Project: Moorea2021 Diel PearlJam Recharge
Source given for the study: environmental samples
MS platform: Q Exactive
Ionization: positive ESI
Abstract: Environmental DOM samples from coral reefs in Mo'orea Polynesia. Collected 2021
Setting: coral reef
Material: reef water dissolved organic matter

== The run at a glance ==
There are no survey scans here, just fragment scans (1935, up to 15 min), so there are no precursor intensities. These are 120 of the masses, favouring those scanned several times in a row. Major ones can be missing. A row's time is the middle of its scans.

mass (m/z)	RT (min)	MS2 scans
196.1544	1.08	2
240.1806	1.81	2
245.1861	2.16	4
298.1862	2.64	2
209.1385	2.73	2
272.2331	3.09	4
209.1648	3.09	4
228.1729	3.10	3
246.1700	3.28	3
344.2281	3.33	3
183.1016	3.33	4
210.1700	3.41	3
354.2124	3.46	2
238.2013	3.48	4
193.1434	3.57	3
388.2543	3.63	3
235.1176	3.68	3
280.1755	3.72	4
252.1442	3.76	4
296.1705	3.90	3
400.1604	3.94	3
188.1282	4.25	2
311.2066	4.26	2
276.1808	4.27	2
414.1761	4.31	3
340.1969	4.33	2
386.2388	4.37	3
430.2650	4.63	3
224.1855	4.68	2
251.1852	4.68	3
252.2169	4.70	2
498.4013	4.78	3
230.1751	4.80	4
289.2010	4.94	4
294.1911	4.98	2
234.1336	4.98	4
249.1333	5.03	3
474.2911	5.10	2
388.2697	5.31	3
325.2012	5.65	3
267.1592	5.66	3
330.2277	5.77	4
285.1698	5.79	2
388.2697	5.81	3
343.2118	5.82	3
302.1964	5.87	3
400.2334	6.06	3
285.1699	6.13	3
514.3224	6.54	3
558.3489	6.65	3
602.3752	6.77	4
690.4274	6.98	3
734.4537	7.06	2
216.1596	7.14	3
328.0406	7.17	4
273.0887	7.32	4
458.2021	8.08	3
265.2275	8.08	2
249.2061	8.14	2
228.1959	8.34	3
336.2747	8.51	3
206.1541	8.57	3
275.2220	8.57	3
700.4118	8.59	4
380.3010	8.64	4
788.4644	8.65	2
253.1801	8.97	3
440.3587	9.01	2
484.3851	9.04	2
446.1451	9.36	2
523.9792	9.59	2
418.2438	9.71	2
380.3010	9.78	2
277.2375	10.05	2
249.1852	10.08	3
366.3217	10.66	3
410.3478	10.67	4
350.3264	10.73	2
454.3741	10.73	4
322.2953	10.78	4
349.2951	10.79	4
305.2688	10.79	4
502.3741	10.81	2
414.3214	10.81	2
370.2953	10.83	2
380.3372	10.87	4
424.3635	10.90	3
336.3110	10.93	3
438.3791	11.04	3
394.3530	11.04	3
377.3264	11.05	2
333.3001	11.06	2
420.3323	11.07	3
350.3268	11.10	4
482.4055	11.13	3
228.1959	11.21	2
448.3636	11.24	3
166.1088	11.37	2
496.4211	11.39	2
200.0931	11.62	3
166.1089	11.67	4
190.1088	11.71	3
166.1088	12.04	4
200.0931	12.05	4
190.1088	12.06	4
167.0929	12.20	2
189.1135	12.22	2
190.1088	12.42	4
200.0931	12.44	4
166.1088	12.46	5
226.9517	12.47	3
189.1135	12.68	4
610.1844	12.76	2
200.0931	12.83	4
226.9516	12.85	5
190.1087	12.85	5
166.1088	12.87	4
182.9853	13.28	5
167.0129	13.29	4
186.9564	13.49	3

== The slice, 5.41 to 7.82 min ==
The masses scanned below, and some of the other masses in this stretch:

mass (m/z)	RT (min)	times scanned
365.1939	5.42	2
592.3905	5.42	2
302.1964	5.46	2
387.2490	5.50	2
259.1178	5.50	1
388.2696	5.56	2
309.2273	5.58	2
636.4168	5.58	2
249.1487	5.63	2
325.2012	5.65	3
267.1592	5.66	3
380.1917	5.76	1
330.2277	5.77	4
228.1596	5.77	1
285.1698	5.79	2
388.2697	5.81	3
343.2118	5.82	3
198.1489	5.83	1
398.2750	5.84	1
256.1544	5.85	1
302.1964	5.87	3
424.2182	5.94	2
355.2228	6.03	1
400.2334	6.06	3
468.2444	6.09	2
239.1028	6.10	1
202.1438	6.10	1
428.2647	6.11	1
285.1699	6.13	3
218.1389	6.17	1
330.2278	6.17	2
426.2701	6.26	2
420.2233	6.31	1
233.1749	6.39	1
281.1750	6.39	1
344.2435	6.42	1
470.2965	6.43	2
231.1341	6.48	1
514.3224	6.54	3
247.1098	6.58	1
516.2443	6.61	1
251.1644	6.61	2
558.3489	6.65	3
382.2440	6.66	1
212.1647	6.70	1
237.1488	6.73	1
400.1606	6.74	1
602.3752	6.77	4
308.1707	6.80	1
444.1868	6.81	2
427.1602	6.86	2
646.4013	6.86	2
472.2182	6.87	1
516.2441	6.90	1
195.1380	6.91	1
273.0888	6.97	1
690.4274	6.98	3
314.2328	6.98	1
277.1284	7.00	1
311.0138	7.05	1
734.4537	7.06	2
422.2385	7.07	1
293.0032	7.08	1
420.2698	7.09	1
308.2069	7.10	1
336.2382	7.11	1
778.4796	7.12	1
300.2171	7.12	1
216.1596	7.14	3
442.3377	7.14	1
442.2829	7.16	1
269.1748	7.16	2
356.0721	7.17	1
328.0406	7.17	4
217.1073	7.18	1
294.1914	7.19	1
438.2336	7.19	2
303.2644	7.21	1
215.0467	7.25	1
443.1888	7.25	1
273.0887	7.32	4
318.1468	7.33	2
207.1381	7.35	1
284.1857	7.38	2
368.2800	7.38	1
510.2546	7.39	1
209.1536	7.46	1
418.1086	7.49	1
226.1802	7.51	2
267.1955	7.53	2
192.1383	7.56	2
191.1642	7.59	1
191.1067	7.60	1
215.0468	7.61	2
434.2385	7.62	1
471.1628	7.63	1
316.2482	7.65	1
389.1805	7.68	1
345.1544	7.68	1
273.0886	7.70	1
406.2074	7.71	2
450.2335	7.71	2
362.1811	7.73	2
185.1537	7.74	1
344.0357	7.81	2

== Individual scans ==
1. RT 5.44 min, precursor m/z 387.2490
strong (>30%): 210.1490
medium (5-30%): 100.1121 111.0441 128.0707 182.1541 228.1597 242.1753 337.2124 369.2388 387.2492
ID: Composition C19H35N2O6+; not identified further.
Assigned peaks:
  387.2492 = C19H35N2O6+ (precursor)
  369.2388 = C19H33N2O5+ loss of H2O
  337.2124 = C18H29N2O4+
  242.1753 = C13H24NO3+
  228.1597 = C12H22NO3+
  210.1490 = C12H20NO2+
  182.1541 = C11H20NO+
  128.0707 = C6H10NO2+
  111.0441 = C6H7O2+
  100.1121 = C6H14N+

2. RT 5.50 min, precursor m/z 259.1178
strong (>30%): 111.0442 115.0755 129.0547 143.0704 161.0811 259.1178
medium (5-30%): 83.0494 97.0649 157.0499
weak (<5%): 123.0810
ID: Composition C12H19O6+; not identified further.
Assigned peaks:
  259.1178 = C12H19O6+ (precursor)
  161.0811 = C7H13O4+ loss of C5H6O2
  157.0499 = C7H9O4+
  143.0704 = C7H11O3+
  129.0547 = C6H9O3+
  123.0810 = C8H11O+
  115.0755 = C6H11O2+
  111.0442 = C6H7O2+
  97.0649 = C6H9O+
  83.0494 = C5H7O+

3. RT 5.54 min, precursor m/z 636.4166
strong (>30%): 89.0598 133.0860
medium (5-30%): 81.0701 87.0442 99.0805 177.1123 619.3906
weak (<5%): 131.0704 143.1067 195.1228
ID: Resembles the [M+NH4]+ spectrum of HO-PEG13-OH (OCCOCCOCCOCCOCCOCCOCCOCCOCCOCCOCCOCCOCCO, m/z 608.3852); the precursor differs by +C2H4. 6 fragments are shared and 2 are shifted. Likely C28H58O14, observed as [M+NH4]+. Treat the relationship as a lead only.
Assigned peaks:
  177.1123 = C8H17O4+
  133.0860 = C6H13O3+
  89.0598 = C4H9O2+
  87.0442 = C4H7O2+

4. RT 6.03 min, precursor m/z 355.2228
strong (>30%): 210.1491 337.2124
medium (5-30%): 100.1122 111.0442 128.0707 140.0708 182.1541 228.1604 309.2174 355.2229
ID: Composition C18H31N2O5+; not identified further.
Assigned peaks:
  355.2229 = C18H31N2O5+ (precursor)
  337.2124 = C18H29N2O4+ loss of H2O
  309.2174 = C17H29N2O3+ loss of CH2O2
  228.1604 = C12H22NO3+
  210.1491 = C12H20NO2+
  182.1541 = C11H20NO+
  140.0708 = C7H10NO2+
  128.0707 = C6H10NO2+
  111.0442 = C6H7O2+
  100.1122 = C6H14N+
Ranked candidates for C18H32N2O6 [M+H-H2O]+:
  O=C(O)CCCCC(=O)NCCCCCCNC(=O)CCCCC(=O)O 0.18
  not listed 0.82

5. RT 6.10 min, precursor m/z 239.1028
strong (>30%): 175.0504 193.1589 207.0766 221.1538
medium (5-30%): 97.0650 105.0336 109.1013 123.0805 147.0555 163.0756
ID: Likely formula C11H14N2O4 ([M+H]+, ion C11H15N2O4+). Class: Benzene and substituted derivatives.
Assigned peaks:
  207.0766 = C10H11N2O3+ loss of CH4O
  175.0504 = C9H7N2O2+
  163.0756 = C10H11O2+ loss of CH4N2O2
  147.0555 = C8H7N2O+ loss of C3H8O3
  123.0805 = C8H11O+
  109.1013 = C8H13+
  105.0336 = C7H5O+
  97.0650 = C6H9O+
Ranked candidates for C11H14N2O4 [M+H]+:
  Obtucarbamate A, COC(=O)Nc1ccc(C)c(NC(=O)OC)c1 0.18
  Obtucarbamate B, COC(=O)Nc1cccc(NC(=O)OC)c1C 0.07
  not listed 0.75

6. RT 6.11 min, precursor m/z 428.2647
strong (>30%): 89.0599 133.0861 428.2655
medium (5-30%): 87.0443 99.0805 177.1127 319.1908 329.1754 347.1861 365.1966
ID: Likely formula C22H34O7 ([M+NH4]+, ion C22H38NO7+).
Assigned peaks:
  428.2655 = C22H38NO7+ (precursor)
  365.1966 = C20H29O6+
  347.1861 = C20H27O5+
  329.1754 = C20H25O4+
  319.1908 = C19H27O4+
  177.1127 = C8H17O4+
  133.0861 = C6H13O3+
  99.0805 = C6H11O+
  89.0599 = C4H9O2+
  87.0443 = C4H7O2+

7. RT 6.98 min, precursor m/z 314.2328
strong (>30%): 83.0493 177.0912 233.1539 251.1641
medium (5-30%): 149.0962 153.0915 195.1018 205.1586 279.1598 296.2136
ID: Likely formula C17H28O4 ([M+NH4]+, ion C17H32NO4+).
Assigned peaks:
  251.1641 = C15H23O3+
  233.1539 = C15H21O2+
  205.1586 = C14H21O+
  153.0915 = C9H13O2+
  149.0962 = C10H13O+
  83.0493 = C5H7O+

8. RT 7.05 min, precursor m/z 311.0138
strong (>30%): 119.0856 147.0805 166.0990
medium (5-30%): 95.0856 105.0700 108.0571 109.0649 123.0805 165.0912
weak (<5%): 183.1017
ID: Low-mass fragments fit 109.0649 C7H9O+, 105.0700 C8H9+, 95.0856 C7H11+.

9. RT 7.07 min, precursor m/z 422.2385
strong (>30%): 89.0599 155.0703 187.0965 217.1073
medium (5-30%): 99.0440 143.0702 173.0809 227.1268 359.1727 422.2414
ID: Likely formula C19H32O9 ([M+NH4]+, ion C19H36NO9+). This scan alone may not settle the call.
Assigned peaks:
  422.2414 = C19H36NO9+ (precursor)
  217.1073 = C10H17O5+
  187.0965 = C9H15O4+
  173.0809 = C8H13O4+
  155.0703 = C8H11O3+
  143.0702 = C7H11O3+
  99.0440 = C5H7O2+
  89.0599 = C4H9O2+

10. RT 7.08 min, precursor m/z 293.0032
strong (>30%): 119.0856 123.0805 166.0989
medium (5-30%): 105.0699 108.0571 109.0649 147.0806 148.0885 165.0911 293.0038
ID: Unknown.

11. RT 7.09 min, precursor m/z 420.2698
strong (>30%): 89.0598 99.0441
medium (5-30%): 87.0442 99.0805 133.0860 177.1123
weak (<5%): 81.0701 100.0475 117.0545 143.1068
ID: Low-mass fragments fit 133.0860 C6H13O3+, 99.0805 C6H11O+, 99.0441 C5H7O2+, 89.0598 C4H9O2+, 87.0442 C4H7O2+. Often a marker: 133.0860 (polyethylene glycol unit), 89.0598 (polyethylene glycol unit); isomers are possible. Tentative formulas, best first: C19H38N3O7+, score 0.16.

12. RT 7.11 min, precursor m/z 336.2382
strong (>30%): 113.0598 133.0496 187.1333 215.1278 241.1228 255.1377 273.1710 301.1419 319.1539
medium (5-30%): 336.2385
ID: Best ion formula, uncertain: C16H34NO6+. This scan alone may not settle the call. Some main peaks are unassigned, so the spectrum may be mixed.

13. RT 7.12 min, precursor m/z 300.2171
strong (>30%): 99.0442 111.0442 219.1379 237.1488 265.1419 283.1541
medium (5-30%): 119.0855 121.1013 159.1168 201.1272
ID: Likely formula C16H26O4 ([M+NH4]+, ion C16H30NO4+).
Assigned peaks:
  237.1488 = C14H21O3+
  219.1379 = C14H19O2+
  201.1272 = C14H17O+
  159.1168 = C12H15+
  121.1013 = C9H13+
  119.0855 = C9H11+
  111.0442 = C6H7O2+
  99.0442 = C5H7O2+

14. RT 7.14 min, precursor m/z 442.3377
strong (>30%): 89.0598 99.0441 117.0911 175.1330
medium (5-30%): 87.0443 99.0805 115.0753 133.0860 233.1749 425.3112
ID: Tentatively PPG (7), CC(O)COC(C)COC(C)COC(C)COC(C)COC(C)COC(C)CO or a related isomer (C21H44O8, [M+NH4]+).
Assigned peaks:
  425.3112 = C21H45O8+ loss of NH3
  233.1749 = C12H25O4+
  175.1330 = C9H19O3+
  133.0860 = C6H13O3+
  117.0911 = C6H13O2+
  115.0753 = C6H11O2+
  99.0805 = C6H11O+
  99.0441 = C5H7O2+
  89.0598 = C4H9O2+
  87.0443 = C4H7O2+

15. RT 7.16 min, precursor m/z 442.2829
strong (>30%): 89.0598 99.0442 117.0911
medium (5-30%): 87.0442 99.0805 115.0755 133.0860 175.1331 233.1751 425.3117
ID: Low-mass fragments fit 133.0860 C6H13O3+, 117.0911 C6H13O2+, 115.0755 C6H11O2+, 99.0805 C6H11O+, 99.0442 C5H7O2+, 89.0598 C4H9O2+, 87.0442 C4H7O2+. Often a marker: 133.0860 (polyethylene glycol unit), 89.0598 (polyethylene glycol unit); isomers are possible.

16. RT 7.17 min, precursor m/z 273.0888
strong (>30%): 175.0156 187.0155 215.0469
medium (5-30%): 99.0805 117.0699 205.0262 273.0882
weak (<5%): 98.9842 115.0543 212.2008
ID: Best ion formula, uncertain: C12H18O5P+.
Assigned peaks:
  273.0882 = C12H18O5P+ (precursor)
  215.0469 = C9H12O4P+ loss of C3H6O
  205.0262 = C7H10O5P+ loss of C5H8
  187.0155 = C7H8O4P+ loss of C5H10O
  175.0156 = C6H8O4P+ loss of C6H10O
  117.0699 = C9H9+
  99.0805 = C6H11O+
  98.9842 = H4O4P+

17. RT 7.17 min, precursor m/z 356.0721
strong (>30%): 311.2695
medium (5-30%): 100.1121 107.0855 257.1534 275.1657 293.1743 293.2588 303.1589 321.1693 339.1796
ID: Low-mass fragments fit 107.0855 C8H11+, 100.1121 C6H14N+.

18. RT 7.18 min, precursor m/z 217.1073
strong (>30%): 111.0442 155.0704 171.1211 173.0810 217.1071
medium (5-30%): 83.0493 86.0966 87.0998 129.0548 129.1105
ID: Low-mass fragments fit 155.0704 C8H11O3+, 129.0548 C6H9O3+, 111.0442 C6H7O2+, 86.0966 C5H12N+, 83.0493 C5H7O+. Often a marker: 86.0966 (leucine or isoleucine immonium); isomers are possible.

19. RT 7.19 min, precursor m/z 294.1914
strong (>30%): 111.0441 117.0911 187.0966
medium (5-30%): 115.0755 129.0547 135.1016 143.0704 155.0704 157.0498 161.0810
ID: Likely formula C13H24O6 ([M+NH4]+, ion C13H28NO6+).
Assigned peaks:
  161.0810 = C7H13O4+
  157.0498 = C7H9O4+
  155.0704 = C8H11O3+
  143.0704 = C7H11O3+
  135.1016 = C6H15O3+
  129.0547 = C6H9O3+
  117.0911 = C6H13O2+
  115.0755 = C6H11O2+
  111.0441 = C6H7O2+

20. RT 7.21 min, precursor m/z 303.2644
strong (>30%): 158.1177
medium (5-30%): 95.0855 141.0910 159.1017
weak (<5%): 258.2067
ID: Best ion formula, uncertain: C16H35N2O3+. This ion alone may not settle the call.
Assigned peaks:
  159.1017 = C8H15O3+
  158.1177 = C8H16NO2+
  141.0910 = C8H13O2+
  95.0855 = C7H11+

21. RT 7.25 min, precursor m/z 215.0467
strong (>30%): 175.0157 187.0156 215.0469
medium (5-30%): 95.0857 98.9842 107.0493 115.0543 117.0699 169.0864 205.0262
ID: Likely formula C9H11O4P ([M+H]+, ion C9H12O4P+).
Assigned peaks:
  215.0469 = C9H12O4P+ (precursor)
  187.0156 = C7H8O4P+ loss of C2H4
  175.0157 = C6H8O4P+ loss of C3H4
  117.0699 = C9H9+ loss of H3PO4
  115.0543 = C9H7+
  107.0493 = C7H7O+
  98.9842 = H4O4P+
  95.0857 = C7H11+

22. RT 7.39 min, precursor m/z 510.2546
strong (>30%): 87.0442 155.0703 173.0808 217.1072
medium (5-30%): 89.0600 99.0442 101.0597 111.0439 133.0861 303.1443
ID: Likely formula C22H36O12 ([M+NH4]+, ion C22H40NO12+).
Assigned peaks:
  303.1443 = C14H23O7+
  217.1072 = C10H17O5+
  173.0808 = C8H13O4+
  155.0703 = C8H11O3+
  133.0861 = C6H13O3+
  111.0439 = C6H7O2+
  101.0597 = C5H9O2+
  99.0442 = C5H7O2+
  89.0600 = C4H9O2+
  87.0442 = C4H7O2+

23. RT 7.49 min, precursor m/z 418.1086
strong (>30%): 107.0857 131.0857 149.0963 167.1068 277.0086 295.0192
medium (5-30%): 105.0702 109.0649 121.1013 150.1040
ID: Low-mass fragments fit 149.0963 C10H13O+, 131.0857 C10H11+, 121.1013 C9H13+, 109.0649 C7H9O+, 107.0857 C8H11+, 105.0702 C8H9+.

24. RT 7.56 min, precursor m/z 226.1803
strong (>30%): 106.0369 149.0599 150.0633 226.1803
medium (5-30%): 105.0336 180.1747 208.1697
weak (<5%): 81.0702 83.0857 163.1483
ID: Composition C13H24NO2+; not identified further. This scan alone may not settle the call. Some main peaks are unassigned, so the spectrum may be mixed.

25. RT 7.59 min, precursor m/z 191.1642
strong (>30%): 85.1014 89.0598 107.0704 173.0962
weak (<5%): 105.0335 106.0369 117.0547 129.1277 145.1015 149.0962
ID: Likely formula C10H22O3 ([M+H]+, ion C10H23O3+). Class: Organooxygen compounds.
Assigned peaks:
  107.0704 = C4H11O3+ loss of C6H12
  89.0598 = C4H9O2+
  85.1014 = C6H13+
Ranked candidates for C10H22O3 [M+H]+:
  2-[2-(Hexyloxy)ethoxy]ethanol, CCCCCCOCCOCCO 0.29
  2-[2-(3-methylpentoxy)ethoxy]ethanol, CCC(C)CCOCCOCCO 0.04
  not listed 0.67

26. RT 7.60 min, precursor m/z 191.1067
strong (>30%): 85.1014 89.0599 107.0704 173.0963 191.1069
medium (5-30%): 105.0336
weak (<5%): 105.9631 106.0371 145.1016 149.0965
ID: Composition C12H15O2+; not identified further.
Assigned peaks:
  191.1069 = C12H15O2+ (precursor)
  173.0963 = C12H13O+ loss of H2O
  149.0965 = C10H13O+ loss of C2H2O
  105.0336 = C7H5O+ loss of C5H10O

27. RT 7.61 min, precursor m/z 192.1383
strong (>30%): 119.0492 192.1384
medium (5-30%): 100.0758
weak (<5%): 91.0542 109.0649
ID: [M+H]+ of C12H17NO: DEET, CCN(CC)C(=O)c1cccc(C)c1. Class: Benzene and substituted derivatives.
Assigned peaks:
  192.1384 = C12H18NO+ (precursor)
  119.0492 = C8H7O+ (piece *C(=O)c1cccc(C)c1)
  100.0758 = C5H10NO+ (piece *C(=O)N(CC)CC)
Ranked candidates for C12H17NO [M+H]+:
  DEET, CCN(CC)C(=O)c1cccc(C)c1 0.94
  not listed 0.06

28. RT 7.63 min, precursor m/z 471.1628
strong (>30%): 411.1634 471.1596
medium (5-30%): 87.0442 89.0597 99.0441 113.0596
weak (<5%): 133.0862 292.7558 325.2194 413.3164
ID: Tentative formulas, best first: C23H28NaO9+, score 0.64. The first would be C23H28O9 as [M+Na]+. If C23H28NaO9+: fragment formulas: 133.0862 C6H13O3+, 113.0596 C6H9O2+, 99.0441 C5H7O2+, 89.0597 C4H9O2+, 87.0442 C4H7O2+.

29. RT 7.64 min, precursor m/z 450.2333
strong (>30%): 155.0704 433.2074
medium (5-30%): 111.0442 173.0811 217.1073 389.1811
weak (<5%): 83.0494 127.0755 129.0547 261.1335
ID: [M+NH4]+ of C20H32O10, probably 1,4,7,14,17,20-hexaoxacyclohexacosane-8,13,21,26-tetrone, O=C1CCCCC(=O)OCCOCCOC(=O)CCCCC(=O)OCCOCCO1. Class: Carboxylic acids and derivatives.
Assigned peaks:
  433.2074 = C20H33O10+ loss of NH3
  389.1811 = C18H29O9+ loss of C2H7NO
  217.1073 = C10H17O5+
  173.0811 = C8H13O4+
  155.0704 = C8H11O3+
  111.0442 = C6H7O2+
  83.0494 = C5H7O+
Ranked candidates for C20H32O10 [M+NH4]+:
  1,4,7,14,17,20-hexaoxacyclohexacosane-8,13,21,26-tetrone, O=C1CCCCC(=O)OCCOCCOC(=O)CCCCC(=O)OCCOCCO1 0.73
  not listed 0.27

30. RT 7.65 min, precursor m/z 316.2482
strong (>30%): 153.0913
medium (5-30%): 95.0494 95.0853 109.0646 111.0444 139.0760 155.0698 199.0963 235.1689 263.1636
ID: Best ion formula, uncertain: C17H34NO4+.
Assigned peaks:
  235.1689 = C15H23O2+
  155.0698 = C8H11O3+
  153.0913 = C9H13O2+
  139.0760 = C8H11O2+
  111.0444 = C6H7O2+
  109.0646 = C7H9O+
  95.0853 = C7H11+
  95.0494 = C6H7O+

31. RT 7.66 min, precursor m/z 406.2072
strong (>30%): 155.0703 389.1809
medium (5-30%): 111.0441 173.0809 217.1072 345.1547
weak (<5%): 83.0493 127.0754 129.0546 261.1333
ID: Tentatively 1,4,7,14,17-pentaoxacyclotricosane-8,13,18,23-tetrone, O=C1CCCCC(=O)OCCOC(=O)CCCCC(=O)OCCOCCO1 (C18H28O9, [M+NH4]+). Class: Carboxylic acids and derivatives.
Assigned peaks:
  389.1809 = C18H29O9+ loss of NH3
  345.1547 = C16H25O8+ loss of C2H7NO
  261.1333 = C12H21O6+
  217.1072 = C10H17O5+
  173.0809 = C8H13O4+
  155.0703 = C8H11O3+
  111.0441 = C6H7O2+
  83.0493 = C5H7O+
Ranked candidates for C18H28O9 [M+NH4]+:
  1,4,7,14,17-pentaoxacyclotricosane-8,13,18,23-tetrone, O=C1CCCCC(=O)OCCOC(=O)CCCCC(=O)OCCOCCO1 0.64
  not listed 0.36

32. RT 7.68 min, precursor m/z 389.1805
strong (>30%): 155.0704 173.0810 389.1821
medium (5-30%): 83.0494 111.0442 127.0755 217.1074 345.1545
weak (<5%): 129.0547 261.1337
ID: Elutes with scan 31, and together they fit one molecule, C18H28O9, as [M+NH4]+ there and [M+H]+ here. So this ion is probably C18H29O9+.
Assigned peaks:
  389.1821 = C18H29O9+ (precursor)
  345.1545 = C16H25O8+ loss of C2H4O
  261.1337 = C12H21O6+
  217.1074 = C10H17O5+
  173.0810 = C8H13O4+
  155.0704 = C8H11O3+
  129.0547 = C6H9O3+
  127.0755 = C7H11O2+
  111.0442 = C6H7O2+
  83.0494 = C5H7O+

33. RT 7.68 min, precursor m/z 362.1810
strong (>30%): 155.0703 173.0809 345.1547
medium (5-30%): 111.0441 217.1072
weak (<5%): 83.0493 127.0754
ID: Tentatively 1,4,11,14-tetraoxacycloicosane-5,10,15,20-tetrone, O=C1CCCCC(=O)OCCOC(=O)CCCCC(=O)OCCO1 (C16H24O8, [M+NH4]+). Class: Carboxylic acids and derivatives.
Assigned peaks:
  345.1547 = C16H25O8+ loss of NH3
  217.1072 = C10H17O5+
  173.0809 = C8H13O4+
  155.0703 = C8H11O3+
  111.0441 = C6H7O2+
Ranked candidates for C16H24O8 [M+NH4]+:
  1,4,11,14-tetraoxacycloicosane-5,10,15,20-tetrone, O=C1CCCCC(=O)OCCOC(=O)CCCCC(=O)OCCO1 0.54
  1,6,11,16-tetraoxacycloicosane-2,5,12,15-tetrone, O=C1CCC(=O)OCCCCOC(=O)CCC(=O)OCCCCO1 0.03
  not listed 0.43

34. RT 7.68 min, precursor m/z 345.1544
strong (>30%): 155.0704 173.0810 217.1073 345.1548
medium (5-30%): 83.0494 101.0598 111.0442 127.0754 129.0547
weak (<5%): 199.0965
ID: Elutes with scan 33, and the two masses fit one molecule, C16H24O8, as [M+NH4]+ there and [M+H]+ here. The ion is then C16H25O8+.
Assigned peaks:
  345.1548 = C16H25O8+ (precursor)
  217.1073 = C10H17O5+
  173.0810 = C8H13O4+
  155.0704 = C8H11O3+
  129.0547 = C6H9O3+
  127.0754 = C7H11O2+
  111.0442 = C6H7O2+
  101.0598 = C5H9O2+
  83.0494 = C5H7O+

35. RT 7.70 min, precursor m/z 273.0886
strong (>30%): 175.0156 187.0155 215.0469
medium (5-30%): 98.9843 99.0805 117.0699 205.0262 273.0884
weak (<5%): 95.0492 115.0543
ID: Best ion formula, uncertain: C12H18O5P+.
Assigned peaks:
  273.0884 = C12H18O5P+ (precursor)
  215.0469 = C9H12O4P+ loss of C3H6O
  205.0262 = C7H10O5P+ loss of C5H8
  187.0155 = C7H8O4P+ loss of C5H10O
  175.0156 = C6H8O4P+ loss of C6H10O
  117.0699 = C9H9+
  115.0543 = C9H7+
  99.0805 = C6H11O+
  98.9843 = H4O4P+

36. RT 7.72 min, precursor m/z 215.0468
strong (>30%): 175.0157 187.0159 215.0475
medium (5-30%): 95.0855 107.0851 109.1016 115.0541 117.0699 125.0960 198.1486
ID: Likely formula C9H11O4P ([M+H]+, ion C9H12O4P+).
Assigned peaks:
  215.0475 = C9H12O4P+ (precursor)
  187.0159 = C7H8O4P+ loss of C2H4
  175.0157 = C6H8O4P+ loss of C3H4
  117.0699 = C9H9+ loss of H3PO4
  115.0541 = C9H7+
  107.0851 = C8H11+
  95.0855 = C7H11+

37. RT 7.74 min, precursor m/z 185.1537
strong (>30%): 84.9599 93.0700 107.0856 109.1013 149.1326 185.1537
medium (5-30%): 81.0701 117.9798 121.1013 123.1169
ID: Likely formula C11H20O2 ([M+H]+, ion C11H21O2+).
Assigned peaks:
  185.1537 = C11H21O2+ (precursor)
  149.1326 = C11H17+ loss of 2 H2O
  123.1169 = C9H15+ loss of C2H6O2
  121.1013 = C9H13+
  109.1013 = C8H13+ loss of C3H8O2
  107.0856 = C8H11+
  93.0700 = C7H9+
  81.0701 = C6H9+

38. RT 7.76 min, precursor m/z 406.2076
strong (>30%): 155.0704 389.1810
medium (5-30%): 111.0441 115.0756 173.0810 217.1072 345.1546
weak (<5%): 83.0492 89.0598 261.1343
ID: Tentatively 1,4,7,14,17-pentaoxacyclotricosane-8,13,18,23-tetrone, O=C1CCCCC(=O)OCCOC(=O)CCCCC(=O)OCCOCCO1 or a related isomer (C18H28O9, [M+NH4]+).
Assigned peaks:
  389.1810 = C18H29O9+ loss of NH3
  345.1546 = C16H25O8+ loss of C2H7NO
  261.1343 = C12H21O6+
  217.1072 = C10H17O5+
  173.0810 = C8H13O4+
  155.0704 = C8H11O3+
  115.0756 = C6H11O2+
  111.0441 = C6H7O2+
  83.0492 = C5H7O+
Ranked candidates for C18H28O9 [M+NH4]+:
  1,4,7,14,17-pentaoxacyclotricosane-8,13,18,23-tetrone, O=C1CCCCC(=O)OCCOC(=O)CCCCC(=O)OCCOCCO1 0.36
  not listed 0.64

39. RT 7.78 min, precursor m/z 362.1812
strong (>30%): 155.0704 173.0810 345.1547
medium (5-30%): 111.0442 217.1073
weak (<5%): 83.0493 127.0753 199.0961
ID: Tentatively 1,4,11,14-tetraoxacycloicosane-5,10,15,20-tetrone, O=C1CCCCC(=O)OCCOC(=O)CCCCC(=O)OCCO1 (C16H24O8, [M+NH4]+). Class: Carboxylic acids and derivatives.
Assigned peaks:
  345.1547 = C16H25O8+ loss of NH3
  217.1073 = C10H17O5+
  173.0810 = C8H13O4+
  155.0704 = C8H11O3+
  111.0442 = C6H7O2+
  83.0493 = C5H7O+
Ranked candidates for C16H24O8 [M+NH4]+:
  1,4,11,14-tetraoxacycloicosane-5,10,15,20-tetrone, O=C1CCCCC(=O)OCCOC(=O)CCCCC(=O)OCCO1 0.54
  1,6,11,16-tetraoxacycloicosane-2,5,12,15-tetrone, O=C1CCC(=O)OCCCCOC(=O)CCC(=O)OCCCCO1 0.03
  not listed 0.43

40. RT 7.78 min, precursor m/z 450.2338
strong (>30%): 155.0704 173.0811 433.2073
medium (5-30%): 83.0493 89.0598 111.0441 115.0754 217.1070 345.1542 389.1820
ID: [M+NH4]+ of C20H32O10, probably 1,4,7,14,17,20-hexaoxacyclohexacosane-8,13,21,26-tetrone, O=C1CCCCC(=O)OCCOCCOC(=O)CCCCC(=O)OCCOCCO1. Class: Carboxylic acids and derivatives.
Assigned peaks:
  433.2073 = C20H33O10+ loss of NH3
  389.1820 = C18H29O9+ loss of C2H7NO
  345.1542 = C16H25O8+
  217.1070 = C10H17O5+
  173.0811 = C8H13O4+
  155.0704 = C8H11O3+
  115.0754 = C6H11O2+
  111.0441 = C6H7O2+
  89.0598 = C4H9O2+
  83.0493 = C5H7O+
Ranked candidates for C20H32O10 [M+NH4]+:
  1,4,7,14,17,20-hexaoxacyclohexacosane-8,13,21,26-tetrone, O=C1CCCCC(=O)OCCOCCOC(=O)CCCCC(=O)OCCOCCO1 0.72
  not listed 0.28

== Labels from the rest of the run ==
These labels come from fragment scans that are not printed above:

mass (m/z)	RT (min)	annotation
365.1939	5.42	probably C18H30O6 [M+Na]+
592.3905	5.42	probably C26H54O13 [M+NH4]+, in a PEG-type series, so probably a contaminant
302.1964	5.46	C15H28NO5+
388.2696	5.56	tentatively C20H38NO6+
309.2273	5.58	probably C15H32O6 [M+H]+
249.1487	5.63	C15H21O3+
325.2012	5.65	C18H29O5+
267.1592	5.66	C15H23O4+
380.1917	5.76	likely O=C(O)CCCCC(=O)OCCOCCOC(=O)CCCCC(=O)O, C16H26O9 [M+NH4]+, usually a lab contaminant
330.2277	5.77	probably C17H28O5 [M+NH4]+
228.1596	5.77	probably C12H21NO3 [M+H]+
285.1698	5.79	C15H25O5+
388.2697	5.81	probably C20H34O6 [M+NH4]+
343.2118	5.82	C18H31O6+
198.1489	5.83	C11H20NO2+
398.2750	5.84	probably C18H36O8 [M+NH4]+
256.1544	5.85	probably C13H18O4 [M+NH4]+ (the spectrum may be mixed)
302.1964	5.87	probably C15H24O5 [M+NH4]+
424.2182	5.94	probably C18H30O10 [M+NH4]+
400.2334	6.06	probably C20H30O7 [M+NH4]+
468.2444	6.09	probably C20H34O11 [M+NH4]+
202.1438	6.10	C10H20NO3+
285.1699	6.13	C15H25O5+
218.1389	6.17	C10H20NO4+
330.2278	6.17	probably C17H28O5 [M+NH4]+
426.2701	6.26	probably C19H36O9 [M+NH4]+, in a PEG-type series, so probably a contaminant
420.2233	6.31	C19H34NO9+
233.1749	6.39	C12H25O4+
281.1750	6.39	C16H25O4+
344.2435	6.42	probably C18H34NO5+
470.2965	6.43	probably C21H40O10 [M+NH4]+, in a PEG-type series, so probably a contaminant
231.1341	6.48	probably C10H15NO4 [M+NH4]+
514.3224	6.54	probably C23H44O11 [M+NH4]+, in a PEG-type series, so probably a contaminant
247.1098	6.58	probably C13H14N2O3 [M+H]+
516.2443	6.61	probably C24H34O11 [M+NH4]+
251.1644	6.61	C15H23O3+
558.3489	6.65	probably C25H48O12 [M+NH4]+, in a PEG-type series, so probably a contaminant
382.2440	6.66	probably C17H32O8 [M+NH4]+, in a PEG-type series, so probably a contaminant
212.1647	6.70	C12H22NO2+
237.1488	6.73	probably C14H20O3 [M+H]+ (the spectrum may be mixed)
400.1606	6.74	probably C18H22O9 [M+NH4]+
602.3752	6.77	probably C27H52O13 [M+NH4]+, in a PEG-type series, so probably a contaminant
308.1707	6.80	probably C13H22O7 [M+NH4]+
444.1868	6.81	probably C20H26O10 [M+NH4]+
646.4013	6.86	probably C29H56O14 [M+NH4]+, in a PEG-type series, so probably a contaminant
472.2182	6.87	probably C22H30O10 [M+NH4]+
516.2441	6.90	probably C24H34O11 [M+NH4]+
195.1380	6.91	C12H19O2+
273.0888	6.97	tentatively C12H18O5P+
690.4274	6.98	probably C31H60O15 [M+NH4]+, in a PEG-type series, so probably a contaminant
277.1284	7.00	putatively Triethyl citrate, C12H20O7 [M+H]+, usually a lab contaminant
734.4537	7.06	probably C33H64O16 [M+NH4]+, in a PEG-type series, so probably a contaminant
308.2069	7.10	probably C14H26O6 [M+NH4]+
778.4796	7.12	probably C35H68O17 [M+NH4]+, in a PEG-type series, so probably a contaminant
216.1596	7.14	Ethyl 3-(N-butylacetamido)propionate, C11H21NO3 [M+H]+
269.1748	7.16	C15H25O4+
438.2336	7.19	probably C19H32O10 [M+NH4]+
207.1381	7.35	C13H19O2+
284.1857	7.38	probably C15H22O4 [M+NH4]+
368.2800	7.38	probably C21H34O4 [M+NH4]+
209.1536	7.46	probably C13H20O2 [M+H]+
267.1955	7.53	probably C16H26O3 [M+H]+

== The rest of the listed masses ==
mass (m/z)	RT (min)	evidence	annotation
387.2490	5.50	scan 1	C19H35N2O6+
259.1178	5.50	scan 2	C12H19O6+
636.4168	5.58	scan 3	probably C28H58O14 [M+NH4]+, in a PEG-type series, so probably a contaminant
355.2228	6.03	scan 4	C18H31N2O5+
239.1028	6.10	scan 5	probably C11H14N2O4 [M+H]+
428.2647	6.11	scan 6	probably C22H34O7 [M+NH4]+
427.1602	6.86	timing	probably [M+H]+ of the molecule that gives 444.1868 (C20H26O10)
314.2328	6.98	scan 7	probably C17H28O4 [M+NH4]+
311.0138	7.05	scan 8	unknown
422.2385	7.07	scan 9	probably C19H32O9 [M+NH4]+
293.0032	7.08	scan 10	unknown
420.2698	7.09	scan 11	unknown
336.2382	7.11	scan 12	tentatively C16H34NO6+ (the spectrum may be mixed)
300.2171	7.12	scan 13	probably C16H26O4 [M+NH4]+
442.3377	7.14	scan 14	tentatively PPG (7) or an isomer, C21H44O8 [M+NH4]+, usually a lab contaminant
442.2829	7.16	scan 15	unknown
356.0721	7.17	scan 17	unknown
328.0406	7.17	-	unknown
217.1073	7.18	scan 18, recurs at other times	unknown (perhaps background, or a peak's tail)
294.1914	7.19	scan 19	probably C13H24O6 [M+NH4]+
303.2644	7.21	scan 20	tentatively C16H35N2O3+
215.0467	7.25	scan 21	probably C9H11O4P [M+H]+
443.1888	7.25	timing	probably [M+Na]+ of the molecule that gives 438.2336 (C19H32O10)
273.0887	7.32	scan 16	tentatively C12H18O5P+
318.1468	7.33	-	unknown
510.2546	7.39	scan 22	probably C22H36O12 [M+NH4]+
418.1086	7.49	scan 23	unknown
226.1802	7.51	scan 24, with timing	probably [M+NH4]+ of the molecule that gives 209.1536 (C13H20O2)
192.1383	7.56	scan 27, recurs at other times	DEET, C12H17NO [M+H]+ (perhaps background, or a peak's tail)
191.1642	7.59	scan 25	probably C10H22O3 [M+H]+
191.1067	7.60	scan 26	C12H15O2+
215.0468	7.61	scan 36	probably C9H11O4P [M+H]+
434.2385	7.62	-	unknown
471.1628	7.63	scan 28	unknown
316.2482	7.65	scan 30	tentatively C17H34NO4+
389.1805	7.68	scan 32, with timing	probably [M+H]+ of the molecule that gives 406.2074 (C18H28O9), usually a lab contaminant
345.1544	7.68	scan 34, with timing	probably [M+H]+ of the molecule that gives 362.1811 (C16H24O8), usually a lab contaminant
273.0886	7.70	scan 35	tentatively C12H18O5P+
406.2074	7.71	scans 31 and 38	tentatively 1,4,7,14,17-pentaoxacyclotricosane-8,13,18,23-tetrone, C18H28O9 [M+NH4]+, usually a lab contaminant
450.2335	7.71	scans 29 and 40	likely 1,4,7,14,17,20-hexaoxacyclohexacosane-8,13,21,26-tetrone, C20H32O10 [M+NH4]+, usually a lab contaminant
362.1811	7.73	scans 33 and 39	tentatively 1,4,11,14-tetraoxacycloicosane-5,10,15,20-tetrone, C16H24O8 [M+NH4]+, usually a lab contaminant
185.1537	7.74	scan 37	probably C11H20O2 [M+H]+
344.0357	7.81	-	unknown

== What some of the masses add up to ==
- At 6.81 min, 2 masses probably come from one molecule, C20H26O10: 444.1868 [M+NH4]+ and 427.1602 [M+H]+.
- At 7.19 min, 2 masses probably come from one molecule, C19H32O10: 438.2336 [M+NH4]+ and 443.1888 [M+Na]+.
- At 7.46 min, 2 masses probably come from one molecule, C13H20O2: 209.1536 [M+H]+ and 226.1802 [M+NH4]+.
- At 7.71 min, 2 masses probably come from one molecule, tentatively 1,4,7,14,17-pentaoxacyclotricosane-8,13,18,23-tetrone (C18H28O9), usually a lab contaminant: 406.2074 [M+NH4]+ and 389.1805 [M+H]+.
- At 7.73 min, 2 masses probably come from one molecule, tentatively 1,4,11,14-tetraoxacycloicosane-5,10,15,20-tetrone (C16H24O8), usually a lab contaminant: 362.1811 [M+NH4]+ and 345.1544 [M+H]+.